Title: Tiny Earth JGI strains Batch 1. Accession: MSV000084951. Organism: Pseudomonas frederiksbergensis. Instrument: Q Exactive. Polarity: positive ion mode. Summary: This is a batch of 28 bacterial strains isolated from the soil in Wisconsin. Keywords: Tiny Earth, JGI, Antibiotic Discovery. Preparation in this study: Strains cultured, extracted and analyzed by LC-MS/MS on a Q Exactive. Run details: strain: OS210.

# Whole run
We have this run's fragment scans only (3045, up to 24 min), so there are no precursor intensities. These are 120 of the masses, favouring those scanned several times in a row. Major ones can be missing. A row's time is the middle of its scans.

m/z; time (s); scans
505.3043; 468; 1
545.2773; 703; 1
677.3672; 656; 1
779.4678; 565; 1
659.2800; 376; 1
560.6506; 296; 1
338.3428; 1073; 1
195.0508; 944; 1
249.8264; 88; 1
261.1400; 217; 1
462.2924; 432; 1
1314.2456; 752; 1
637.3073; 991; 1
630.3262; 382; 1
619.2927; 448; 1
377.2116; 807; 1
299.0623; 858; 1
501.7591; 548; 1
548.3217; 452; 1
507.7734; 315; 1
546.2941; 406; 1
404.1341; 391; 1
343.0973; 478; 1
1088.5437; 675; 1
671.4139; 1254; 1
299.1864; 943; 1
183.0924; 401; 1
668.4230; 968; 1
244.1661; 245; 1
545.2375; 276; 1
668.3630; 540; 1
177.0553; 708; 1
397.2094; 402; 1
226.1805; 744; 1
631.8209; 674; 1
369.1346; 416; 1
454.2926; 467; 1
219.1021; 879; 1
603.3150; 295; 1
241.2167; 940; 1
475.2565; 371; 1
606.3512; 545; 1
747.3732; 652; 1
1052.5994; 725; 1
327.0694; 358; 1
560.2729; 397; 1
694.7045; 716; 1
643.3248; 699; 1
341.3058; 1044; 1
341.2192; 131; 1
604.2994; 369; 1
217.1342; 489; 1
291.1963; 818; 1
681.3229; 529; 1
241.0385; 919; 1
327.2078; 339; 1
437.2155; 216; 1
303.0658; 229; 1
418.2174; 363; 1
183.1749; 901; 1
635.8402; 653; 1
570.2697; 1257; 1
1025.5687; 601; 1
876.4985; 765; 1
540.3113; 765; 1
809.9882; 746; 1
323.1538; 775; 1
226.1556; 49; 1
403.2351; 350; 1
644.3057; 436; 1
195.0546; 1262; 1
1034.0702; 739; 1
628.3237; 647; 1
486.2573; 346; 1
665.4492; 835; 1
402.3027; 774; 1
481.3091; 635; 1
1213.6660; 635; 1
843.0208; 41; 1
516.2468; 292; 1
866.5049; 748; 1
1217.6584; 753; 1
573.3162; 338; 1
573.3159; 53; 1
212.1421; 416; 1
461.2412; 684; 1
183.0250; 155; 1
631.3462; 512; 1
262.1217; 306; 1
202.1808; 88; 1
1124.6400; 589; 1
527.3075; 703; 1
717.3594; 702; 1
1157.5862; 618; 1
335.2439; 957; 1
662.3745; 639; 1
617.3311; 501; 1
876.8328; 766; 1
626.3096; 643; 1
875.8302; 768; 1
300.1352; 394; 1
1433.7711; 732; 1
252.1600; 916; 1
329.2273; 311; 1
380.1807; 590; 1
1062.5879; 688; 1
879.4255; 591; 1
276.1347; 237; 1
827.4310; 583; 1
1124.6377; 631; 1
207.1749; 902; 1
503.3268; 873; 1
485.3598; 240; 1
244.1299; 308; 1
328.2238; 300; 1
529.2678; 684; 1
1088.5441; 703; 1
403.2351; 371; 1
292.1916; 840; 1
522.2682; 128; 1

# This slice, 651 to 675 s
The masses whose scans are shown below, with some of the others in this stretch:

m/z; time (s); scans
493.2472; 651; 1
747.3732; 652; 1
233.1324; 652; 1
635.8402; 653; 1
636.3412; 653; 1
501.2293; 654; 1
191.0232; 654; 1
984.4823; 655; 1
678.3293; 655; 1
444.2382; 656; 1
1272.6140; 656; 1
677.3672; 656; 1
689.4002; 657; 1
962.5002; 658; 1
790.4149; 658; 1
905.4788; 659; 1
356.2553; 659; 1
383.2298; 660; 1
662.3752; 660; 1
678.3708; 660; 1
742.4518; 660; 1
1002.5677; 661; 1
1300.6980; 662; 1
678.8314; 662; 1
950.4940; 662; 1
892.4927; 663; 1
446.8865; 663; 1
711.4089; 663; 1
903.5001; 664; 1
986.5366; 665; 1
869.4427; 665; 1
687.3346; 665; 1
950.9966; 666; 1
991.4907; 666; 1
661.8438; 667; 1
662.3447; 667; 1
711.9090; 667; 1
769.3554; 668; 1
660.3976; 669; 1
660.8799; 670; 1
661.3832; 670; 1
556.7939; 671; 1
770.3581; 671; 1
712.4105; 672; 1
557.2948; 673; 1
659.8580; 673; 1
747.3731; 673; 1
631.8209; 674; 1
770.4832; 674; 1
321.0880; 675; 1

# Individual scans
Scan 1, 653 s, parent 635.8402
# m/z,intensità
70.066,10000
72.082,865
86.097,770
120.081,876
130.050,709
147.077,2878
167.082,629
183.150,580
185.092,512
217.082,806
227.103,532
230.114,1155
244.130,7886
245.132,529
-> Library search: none. No confident formula. By mass alone: 167.082 C8H11N2O2+, 147.077 C5H11N2O3+, 130.050 C5H8NO3+, 120.081 C8H10N+, 86.097 C5H12N+.

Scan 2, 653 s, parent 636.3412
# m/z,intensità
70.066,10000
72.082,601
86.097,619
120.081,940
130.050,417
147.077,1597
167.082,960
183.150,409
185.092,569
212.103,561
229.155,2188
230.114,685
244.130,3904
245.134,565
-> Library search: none. No confident formula. By mass alone: 167.082 C8H11N2O2+, 147.077 C5H11N2O3+, 120.081 C8H10N+, 86.097 C5H12N+.

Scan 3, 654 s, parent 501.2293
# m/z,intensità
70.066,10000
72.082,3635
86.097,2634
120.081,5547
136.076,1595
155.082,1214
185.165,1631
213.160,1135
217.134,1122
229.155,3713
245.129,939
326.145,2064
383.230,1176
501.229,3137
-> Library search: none. No confident formula. By mass alone: 155.082 C7H11N2O2+, 136.076 C8H10NO+, 120.081 C8H10N+, 86.097 C5H12N+.

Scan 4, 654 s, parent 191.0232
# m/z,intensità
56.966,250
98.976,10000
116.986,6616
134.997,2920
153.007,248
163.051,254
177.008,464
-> Reads as calcium adduct ion (CaC5H11O5+).

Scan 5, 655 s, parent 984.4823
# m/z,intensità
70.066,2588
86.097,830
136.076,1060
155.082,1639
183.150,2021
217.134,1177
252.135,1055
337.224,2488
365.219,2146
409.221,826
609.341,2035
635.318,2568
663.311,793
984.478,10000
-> Best ion formula, uncertain: C48H67N9NaO12+.
Peak formulas, by exact mass:
  984.478 C48H67N9NaO12+ (precursor)
  252.135 C12H18N3O3+
  217.134 C13H17N2O+
  183.150 C10H19N2O+
  155.082 C7H11N2O2+
  136.076 C8H10NO+
  86.097 C5H12N+
  70.066 C4H8N+

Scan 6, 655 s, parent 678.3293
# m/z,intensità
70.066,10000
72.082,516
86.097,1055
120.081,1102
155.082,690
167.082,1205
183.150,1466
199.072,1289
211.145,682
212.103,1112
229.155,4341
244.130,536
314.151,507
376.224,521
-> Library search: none. No confident formula. By mass alone: 167.082 C8H11N2O2+, 155.082 C7H11N2O2+, 120.081 C8H10N+, 86.097 C5H12N+.

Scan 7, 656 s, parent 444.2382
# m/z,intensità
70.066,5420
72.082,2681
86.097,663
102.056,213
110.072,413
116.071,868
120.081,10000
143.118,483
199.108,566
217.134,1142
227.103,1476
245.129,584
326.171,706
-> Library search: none. No confident formula. By mass alone: 120.081 C8H10N+, 116.071 C5H10NO2+, 86.097 C5H12N+.

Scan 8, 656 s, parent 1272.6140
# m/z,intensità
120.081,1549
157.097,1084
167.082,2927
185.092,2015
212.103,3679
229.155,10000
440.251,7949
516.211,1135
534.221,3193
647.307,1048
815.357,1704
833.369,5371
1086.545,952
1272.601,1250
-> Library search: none. No confident formula. By mass alone: 167.082 C8H11N2O2+, 157.097 C7H13N2O2+, 120.081 C8H10N+.

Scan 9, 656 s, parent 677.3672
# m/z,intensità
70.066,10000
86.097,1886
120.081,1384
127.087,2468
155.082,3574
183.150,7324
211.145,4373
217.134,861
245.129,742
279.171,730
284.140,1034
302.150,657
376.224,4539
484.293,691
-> Likely formula C36H48N6O7 ([M+H]+, ion C36H49N6O7+). Class: Polypeptides.
Structure candidates for C36H48N6O7 [M+H]+, most likely first:
  CC(C)CC(NC(=O)C1CCCN1C(=O)C(Cc1ccccc1)NC(=O)C1CCCN1C(=O)CN)C(=O)NC(Cc1ccccc1)C(=O)O (in silico) (0.11)
  CCC(C)C(NC(=O)C1CCCN1C(=O)C(Cc1ccccc1)NC(=O)C1CCCN1C(=O)CN)C(=O)NC(Cc1ccccc1)C(=O)O (in silico) (0.05)
  something else (0.84)
Peak formulas, by exact mass:
  484.293 C26H38N5O4+ loss of C10H11NO3
  376.224 C20H30N3O4+
  302.150 C16H20N3O3+
  284.140 C16H18N3O2+
  279.171 C15H23N2O3+
  245.129 C14H17N2O2+
  217.134 C13H17N2O+
  211.145 C11H19N2O2+
  183.150 C10H19N2O+
  155.082 C7H11N2O2+
  127.087 C6H11N2O+
  120.081 C8H10N+
  86.097 C5H12N+
  70.066 C4H8N+

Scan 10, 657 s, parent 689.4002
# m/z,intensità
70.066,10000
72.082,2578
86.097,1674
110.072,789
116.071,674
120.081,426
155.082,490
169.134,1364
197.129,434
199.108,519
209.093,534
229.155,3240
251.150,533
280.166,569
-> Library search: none. No confident formula. By mass alone: 169.134 C9H17N2O+, 116.071 C5H10NO2+, 110.072 C5H8N3+, 86.097 C5H12N+.

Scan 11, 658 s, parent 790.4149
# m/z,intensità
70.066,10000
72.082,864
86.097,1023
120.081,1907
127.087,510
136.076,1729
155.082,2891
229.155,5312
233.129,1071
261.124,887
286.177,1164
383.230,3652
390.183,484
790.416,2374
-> [M+H]+ of C41H55N7O9; a weak lead is CCC(C)C(NC(=O)C1CCCN1C(=O)CNC(=O)C1CCCN1C(=O)C(Cc1ccccc1)NC(=O)C1CCCN1C(=O)C(N)Cc1ccc(O)cc1)C(=O)O or something close to it.
Peak formulas, by exact mass:
  790.416 C41H56N7O9+ (precursor)
  390.183 C23H24N3O3+
  286.177 C13H24N3O4+
  261.124 C14H17N2O3+
  233.129 C13H17N2O2+
  229.155 C11H21N2O3+
  155.082 C7H11N2O2+
  136.076 C8H10NO+
  127.087 C6H11N2O+
  120.081 C8H10N+
  86.097 C5H12N+
  72.082 C4H10N+
  70.066 C4H8N+

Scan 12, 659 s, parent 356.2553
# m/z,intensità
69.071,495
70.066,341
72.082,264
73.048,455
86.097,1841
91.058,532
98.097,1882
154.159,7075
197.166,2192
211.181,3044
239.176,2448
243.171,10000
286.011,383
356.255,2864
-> Likely formula C18H33N3O4 ([M+H]+, ion C18H34N3O4+). Class: Carboxylic acids and derivatives.
Peak formulas, by exact mass:
  356.255 C18H34N3O4+ (precursor)
  243.171 C12H23N2O3+ loss of C6H11NO
  239.176 C13H23N2O2+ loss of C5H11NO2
  211.181 C12H23N2O+ loss of C6H11NO3
  197.166 C11H21N2O+ loss of C7H13NO3
  154.159 C10H20N+
  98.097 C6H12N+
  86.097 C5H12N+
  69.071 C5H9+

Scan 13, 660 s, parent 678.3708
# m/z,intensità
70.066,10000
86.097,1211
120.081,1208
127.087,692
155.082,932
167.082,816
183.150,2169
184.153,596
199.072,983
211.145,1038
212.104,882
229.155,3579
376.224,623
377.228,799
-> Likely formula C36H48N6O7 ([M+H]+, ion C36H49N6O7+). The selected precursor is its M+1 isotope peak.

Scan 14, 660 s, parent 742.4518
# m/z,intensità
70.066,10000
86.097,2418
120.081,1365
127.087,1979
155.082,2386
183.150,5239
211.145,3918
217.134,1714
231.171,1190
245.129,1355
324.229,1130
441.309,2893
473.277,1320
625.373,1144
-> Likely formula C38H59N7O8 ([M+H]+, ion C38H60N7O8+). Class: Polypeptides.
Structure candidates for C38H59N7O8 [M+H]+, most likely first:
  CCC(C)C(NC(=O)C(NC(=O)C1CCCN1C(=O)C(Cc1ccccc1)NC(=O)C1CCCN1C(=O)CN)C(C)CC)C(=O)NC(C(=O)O)C(C)C (0.48)
  CCC(C)C(NC(=O)C1CCCN1C(=O)C(Cc1ccccc1)NC(=O)C1CCCN1C(=O)CN)C(=O)NC(CC(C)C)C(=O)NC(C(=O)O)C(C)C (0.12)
  something else (0.40)
Peak formulas, by exact mass:
  625.373 C33H49N6O6+ loss of C5H11NO2
  473.277 C25H37N4O5+
  441.309 C22H41N4O5+
  324.229 C17H30N3O3+
  245.129 C14H17N2O2+
  231.171 C11H23N2O3+
  217.134 C13H17N2O+
  211.145 C11H19N2O2+
  183.150 C10H19N2O+
  155.082 C7H11N2O2+
  127.087 C6H11N2O+
  120.081 C8H10N+
  86.097 C5H12N+
  70.066 C4H8N+

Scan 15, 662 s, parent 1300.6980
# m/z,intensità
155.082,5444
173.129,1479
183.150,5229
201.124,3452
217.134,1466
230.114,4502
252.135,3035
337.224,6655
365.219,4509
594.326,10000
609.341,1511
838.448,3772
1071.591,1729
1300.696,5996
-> Best ion formula, uncertain: C64H94N13O16+.
Peak formulas, by exact mass:
  1300.696 C64H94N13O16+ (precursor)
  252.135 C12H18N3O3+
  230.114 C9H16N3O4+
  217.134 C13H17N2O+
  201.124 C9H17N2O3+
  183.150 C10H19N2O+
  173.129 C8H17N2O2+
  155.082 C7H11N2O2+

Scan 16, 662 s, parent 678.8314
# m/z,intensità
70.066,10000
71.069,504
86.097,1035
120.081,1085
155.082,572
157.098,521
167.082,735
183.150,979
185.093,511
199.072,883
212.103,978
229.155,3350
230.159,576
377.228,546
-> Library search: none. No confident formula. By mass alone: 167.082 C8H11N2O2+, 157.098 C7H13N2O2+, 155.082 C7H11N2O2+, 120.081 C8H10N+, 86.097 C5H12N+.

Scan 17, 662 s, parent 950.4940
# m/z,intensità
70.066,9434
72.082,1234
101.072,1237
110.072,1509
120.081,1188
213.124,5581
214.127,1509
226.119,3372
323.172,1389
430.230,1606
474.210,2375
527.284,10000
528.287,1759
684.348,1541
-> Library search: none. No confident formula. By mass alone: 120.081 C8H10N+, 110.072 C5H8N3+, 101.072 C4H9N2O+.

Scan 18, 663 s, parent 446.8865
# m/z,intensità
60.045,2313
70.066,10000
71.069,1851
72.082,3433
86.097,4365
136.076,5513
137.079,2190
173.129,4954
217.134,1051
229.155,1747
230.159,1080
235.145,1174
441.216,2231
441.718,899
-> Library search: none. No confident formula. By mass alone: 173.129 C8H17N2O2+, 136.076 C8H10NO+, 86.097 C5H12N+.

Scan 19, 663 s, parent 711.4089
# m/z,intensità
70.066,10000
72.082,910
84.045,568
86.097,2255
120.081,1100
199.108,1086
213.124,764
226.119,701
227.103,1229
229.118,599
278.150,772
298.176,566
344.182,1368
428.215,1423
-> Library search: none. No confident formula. By mass alone: 120.081 C8H10N+, 86.097 C5H12N+, 84.045 C4H6NO+.

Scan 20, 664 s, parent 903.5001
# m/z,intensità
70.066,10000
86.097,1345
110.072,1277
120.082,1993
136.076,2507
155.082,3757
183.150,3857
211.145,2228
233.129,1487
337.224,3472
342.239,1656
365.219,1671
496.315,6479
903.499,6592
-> Likely formula C47H66N8O10 ([M+H]+, ion C47H67N8O10+). Class: Carboxylic acids and derivatives.
Structure candidates for C47H66N8O10 [M+H]+, most likely first:
  CCC(C)C(NC(=O)C1CCCN1C(=O)CNC(=O)C1CCCN1C(=O)C(Cc1ccccc1)NC(=O)C1CCCN1C(=O)C(N)Cc1ccc(O)cc1)C(=O)NC(CC(C)C)C(=O)O (in silico) (0.09)
  CC(C)CC(NC(=O)C(CC(C)C)NC(=O)C1CCCN1C(=O)CNC(=O)C1CCCN1C(=O)C(Cc1ccccc1)NC(=O)C1CCCN1C(=O)C(N)Cc1ccc(O)cc1)C(=O)O (in silico) (0.04)
  something else (0.87)
Peak formulas, by exact mass:
  903.499 C47H67N8O10+ (precursor)
  342.239 C15H30N6O3+•
  337.224 C17H29N4O3+
  233.129 C13H17N2O2+
  211.145 C11H19N2O2+
  183.150 C10H19N2O+
  155.082 C7H11N2O2+
  136.076 C8H10NO+
  120.082 C8H10N+
  110.072 C5H8N3+
  86.097 C5H12N+
  70.066 C4H8N+

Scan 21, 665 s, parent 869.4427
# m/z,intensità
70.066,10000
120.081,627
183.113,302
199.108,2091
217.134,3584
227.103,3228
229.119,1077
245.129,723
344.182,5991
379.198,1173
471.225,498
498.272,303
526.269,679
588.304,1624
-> Likely formula C42H60N8O12 ([M+H]+, ion C42H61N8O12+).
Peak formulas, by exact mass:
  526.269 C27H36N5O6+
  344.182 C15H26N3O6+
  245.129 C14H17N2O2+
  229.119 C10H17N2O4+
  227.103 C10H15N2O4+
  217.134 C13H17N2O+
  199.108 C9H15N2O3+
  120.081 C8H10N+
  70.066 C4H8N+

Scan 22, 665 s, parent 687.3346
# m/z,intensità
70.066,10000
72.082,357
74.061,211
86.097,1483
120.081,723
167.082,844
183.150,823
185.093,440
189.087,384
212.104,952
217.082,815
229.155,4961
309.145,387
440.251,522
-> Best ion formula, uncertain: C28H47N8O12+.
Peak formulas, by exact mass:
  229.155 C11H21N2O3+
  217.082 C8H13N2O5+
  212.104 C9H14N3O3+
  185.093 C8H13N2O3+
  183.150 C10H19N2O+
  167.082 C8H11N2O2+
  120.081 C8H10N+
  86.097 C5H12N+
  70.066 C4H8N+

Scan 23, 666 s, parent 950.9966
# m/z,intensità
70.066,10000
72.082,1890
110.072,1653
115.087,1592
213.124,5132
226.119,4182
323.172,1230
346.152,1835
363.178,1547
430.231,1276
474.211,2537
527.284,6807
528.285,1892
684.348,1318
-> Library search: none. No confident formula. By mass alone: 115.087 C5H11N2O+, 110.072 C5H8N3+.

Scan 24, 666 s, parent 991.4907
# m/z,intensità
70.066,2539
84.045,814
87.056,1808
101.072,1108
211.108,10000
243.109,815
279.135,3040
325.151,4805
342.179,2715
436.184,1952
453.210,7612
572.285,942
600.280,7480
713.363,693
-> Best ion formula, uncertain: C51H68N8NaO11+. Another ion of the same compound would help confirm this.
Peak formulas, by exact mass:
  342.179 C14H24N5O5+
  211.108 C10H15N2O3+
  101.072 C4H9N2O+
  87.056 C3H7N2O+
  84.045 C4H6NO+
  70.066 C4H8N+

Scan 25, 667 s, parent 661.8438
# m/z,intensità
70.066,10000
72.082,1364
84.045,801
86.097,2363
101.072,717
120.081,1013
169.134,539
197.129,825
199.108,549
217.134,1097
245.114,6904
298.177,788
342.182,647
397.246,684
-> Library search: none. No confident formula. By mass alone: 169.134 C9H17N2O+, 120.081 C8H10N+, 101.072 C4H9N2O+, 86.097 C5H12N+, 84.045 C4H6NO+.

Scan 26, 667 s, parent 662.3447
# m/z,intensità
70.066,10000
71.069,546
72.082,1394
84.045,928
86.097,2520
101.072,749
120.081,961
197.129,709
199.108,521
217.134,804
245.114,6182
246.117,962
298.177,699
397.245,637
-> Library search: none. No confident formula. By mass alone: 120.081 C8H10N+, 101.072 C4H9N2O+, 86.097 C5H12N+, 84.045 C4H6NO+.

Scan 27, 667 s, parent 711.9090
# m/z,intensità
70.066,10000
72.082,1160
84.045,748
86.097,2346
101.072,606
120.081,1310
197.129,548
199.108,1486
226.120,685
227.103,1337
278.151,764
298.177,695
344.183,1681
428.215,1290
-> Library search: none. No confident formula. By mass alone: 120.081 C8H10N+, 101.072 C4H9N2O+, 86.097 C5H12N+, 84.045 C4H6NO+.

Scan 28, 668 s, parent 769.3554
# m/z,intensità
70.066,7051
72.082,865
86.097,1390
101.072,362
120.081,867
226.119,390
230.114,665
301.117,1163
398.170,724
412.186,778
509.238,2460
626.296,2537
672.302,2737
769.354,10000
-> Likely formula C39H50N6O9 ([M+Na]+, ion C39H50N6NaO9+).
Peak formulas, by exact mass:
  769.354 C39H50N6NaO9+ (precursor)
  672.302 C34H43N5NaO8+ loss of C5H7NO
  626.296 C33H41N5NaO6+ loss of C6H9NO3
  412.186 C20H27N3NaO5+
  398.170 C19H25N3NaO5+
  301.117 C14H18N2NaO4+
  230.114 C9H16N3O4+
  226.119 C10H16N3O3+
  120.081 C8H10N+
  101.072 C4H9N2O+
  86.097 C5H12N+
  72.082 C4H10N+
  70.066 C4H8N+

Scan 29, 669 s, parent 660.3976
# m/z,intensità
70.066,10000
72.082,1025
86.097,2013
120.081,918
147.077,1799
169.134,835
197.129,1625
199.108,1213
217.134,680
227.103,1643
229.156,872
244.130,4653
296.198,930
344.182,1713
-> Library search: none. No confident formula. By mass alone: 169.134 C9H17N2O+, 147.077 C5H11N2O3+, 120.081 C8H10N+, 86.097 C5H12N+.

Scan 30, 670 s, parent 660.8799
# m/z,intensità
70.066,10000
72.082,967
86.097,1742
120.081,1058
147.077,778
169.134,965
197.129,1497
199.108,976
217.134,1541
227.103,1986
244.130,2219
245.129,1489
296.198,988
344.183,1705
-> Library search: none. No confident formula. By mass alone: 169.134 C9H17N2O+, 147.077 C5H11N2O3+, 120.081 C8H10N+, 86.097 C5H12N+.

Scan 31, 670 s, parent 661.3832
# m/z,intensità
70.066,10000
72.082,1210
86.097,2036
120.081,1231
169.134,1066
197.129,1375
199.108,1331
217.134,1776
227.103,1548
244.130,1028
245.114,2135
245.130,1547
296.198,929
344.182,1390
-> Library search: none. No confident formula. By mass alone: 169.134 C9H17N2O+, 120.081 C8H10N+, 86.097 C5H12N+.

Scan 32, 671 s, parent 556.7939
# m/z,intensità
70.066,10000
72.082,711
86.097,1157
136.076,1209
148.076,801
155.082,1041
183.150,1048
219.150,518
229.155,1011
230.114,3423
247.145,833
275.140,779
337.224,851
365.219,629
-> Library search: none. No confident formula. By mass alone: 155.082 C7H11N2O2+, 136.076 C8H10NO+, 86.097 C5H12N+.

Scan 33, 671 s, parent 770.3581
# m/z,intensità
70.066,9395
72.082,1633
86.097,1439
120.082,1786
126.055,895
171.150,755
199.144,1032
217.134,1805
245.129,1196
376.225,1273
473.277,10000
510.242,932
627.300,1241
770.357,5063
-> Likely formula C39H50N6O9 ([M+Na]+, ion C39H50N6NaO9+). The selected precursor is its M+1 isotope peak.

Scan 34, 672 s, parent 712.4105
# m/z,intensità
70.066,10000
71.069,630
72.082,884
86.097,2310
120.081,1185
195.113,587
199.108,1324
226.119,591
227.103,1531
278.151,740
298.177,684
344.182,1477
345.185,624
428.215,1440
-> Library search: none. No confident formula. By mass alone: 120.081 C8H10N+, 86.097 C5H12N+.

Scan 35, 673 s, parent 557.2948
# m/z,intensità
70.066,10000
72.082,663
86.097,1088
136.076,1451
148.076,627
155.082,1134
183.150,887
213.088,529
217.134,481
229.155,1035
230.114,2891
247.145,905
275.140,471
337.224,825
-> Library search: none. No confident formula. By mass alone: 155.082 C7H11N2O2+, 136.076 C8H10NO+, 86.097 C5H12N+.

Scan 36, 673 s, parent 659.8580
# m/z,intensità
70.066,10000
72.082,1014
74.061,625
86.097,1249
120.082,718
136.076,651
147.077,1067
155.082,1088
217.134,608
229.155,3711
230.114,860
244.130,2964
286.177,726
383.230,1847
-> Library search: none. No confident formula. By mass alone: 155.082 C7H11N2O2+, 147.077 C5H11N2O3+, 136.076 C8H10NO+, 120.082 C8H10N+, 86.097 C5H12N+.

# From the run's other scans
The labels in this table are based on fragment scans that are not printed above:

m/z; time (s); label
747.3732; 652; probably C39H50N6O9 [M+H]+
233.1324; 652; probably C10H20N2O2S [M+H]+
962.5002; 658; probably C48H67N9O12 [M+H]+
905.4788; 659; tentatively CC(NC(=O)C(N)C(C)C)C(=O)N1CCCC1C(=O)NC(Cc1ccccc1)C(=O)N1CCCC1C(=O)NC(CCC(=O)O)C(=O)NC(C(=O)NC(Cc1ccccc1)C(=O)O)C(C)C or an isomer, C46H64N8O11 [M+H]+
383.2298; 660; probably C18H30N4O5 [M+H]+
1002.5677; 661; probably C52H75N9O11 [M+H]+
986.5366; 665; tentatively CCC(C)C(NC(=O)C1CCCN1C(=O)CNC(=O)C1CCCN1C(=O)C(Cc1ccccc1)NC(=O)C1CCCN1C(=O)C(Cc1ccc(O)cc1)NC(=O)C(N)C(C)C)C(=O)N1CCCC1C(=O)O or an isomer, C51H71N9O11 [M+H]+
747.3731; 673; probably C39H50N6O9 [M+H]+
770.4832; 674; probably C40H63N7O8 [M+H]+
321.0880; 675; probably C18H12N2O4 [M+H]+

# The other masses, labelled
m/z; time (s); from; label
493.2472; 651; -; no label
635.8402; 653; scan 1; no label
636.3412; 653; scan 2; no label
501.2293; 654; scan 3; no label
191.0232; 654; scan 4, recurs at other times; probably a calcium adduct ion (perhaps background, or a peak's tail)
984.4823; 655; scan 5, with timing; probably [M+Na]+ of the molecule that gives 962.5002 (C48H67N9O12)
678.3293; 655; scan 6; no label
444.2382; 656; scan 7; no label
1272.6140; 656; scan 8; no label
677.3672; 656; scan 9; probably C36H48N6O7 [M+H]+
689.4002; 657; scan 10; no label
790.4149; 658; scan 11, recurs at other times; tentatively CCC(C)C(NC(=O)C1CCCN1C(=O)CNC(=O)C1CCCN1C(=O)C(Cc1ccccc1)NC(=O)C1CCCN1C(=O)C(N)Cc1ccc(O)cc1)C(=O)O or an isomer, C41H55N7O9 [M+H]+ (perhaps background, or a peak's tail)
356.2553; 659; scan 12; probably C18H33N3O4 [M+H]+
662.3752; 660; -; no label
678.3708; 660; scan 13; perhaps an isotope peak of C36H49N6O7+
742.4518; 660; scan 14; probably C38H59N7O8 [M+H]+
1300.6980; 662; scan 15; tentatively C64H94N13O16+
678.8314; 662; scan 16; no label
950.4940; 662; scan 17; no label
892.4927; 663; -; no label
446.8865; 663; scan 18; no label
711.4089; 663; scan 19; no label
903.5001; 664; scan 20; probably C47H66N8O10 [M+H]+
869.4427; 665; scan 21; probably C42H60N8O12 [M+H]+
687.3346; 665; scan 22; tentatively C28H47N8O12+
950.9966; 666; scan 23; no label
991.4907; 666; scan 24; tentatively C51H68N8NaO11+
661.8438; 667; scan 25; no label
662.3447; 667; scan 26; no label
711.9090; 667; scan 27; no label
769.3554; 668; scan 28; probably C39H50N6O9 [M+Na]+
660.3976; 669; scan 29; no label
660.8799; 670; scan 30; no label
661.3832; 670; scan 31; no label
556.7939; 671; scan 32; no label
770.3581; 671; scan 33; perhaps an isotope peak of C39H50N6NaO9+
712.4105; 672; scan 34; no label
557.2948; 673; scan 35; no label
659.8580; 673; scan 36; no label
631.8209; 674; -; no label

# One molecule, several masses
- At 658 s, 2 masses probably come from one molecule, C48H67N9O12: 962.5002 [M+H]+ and 984.4823 [M+Na]+.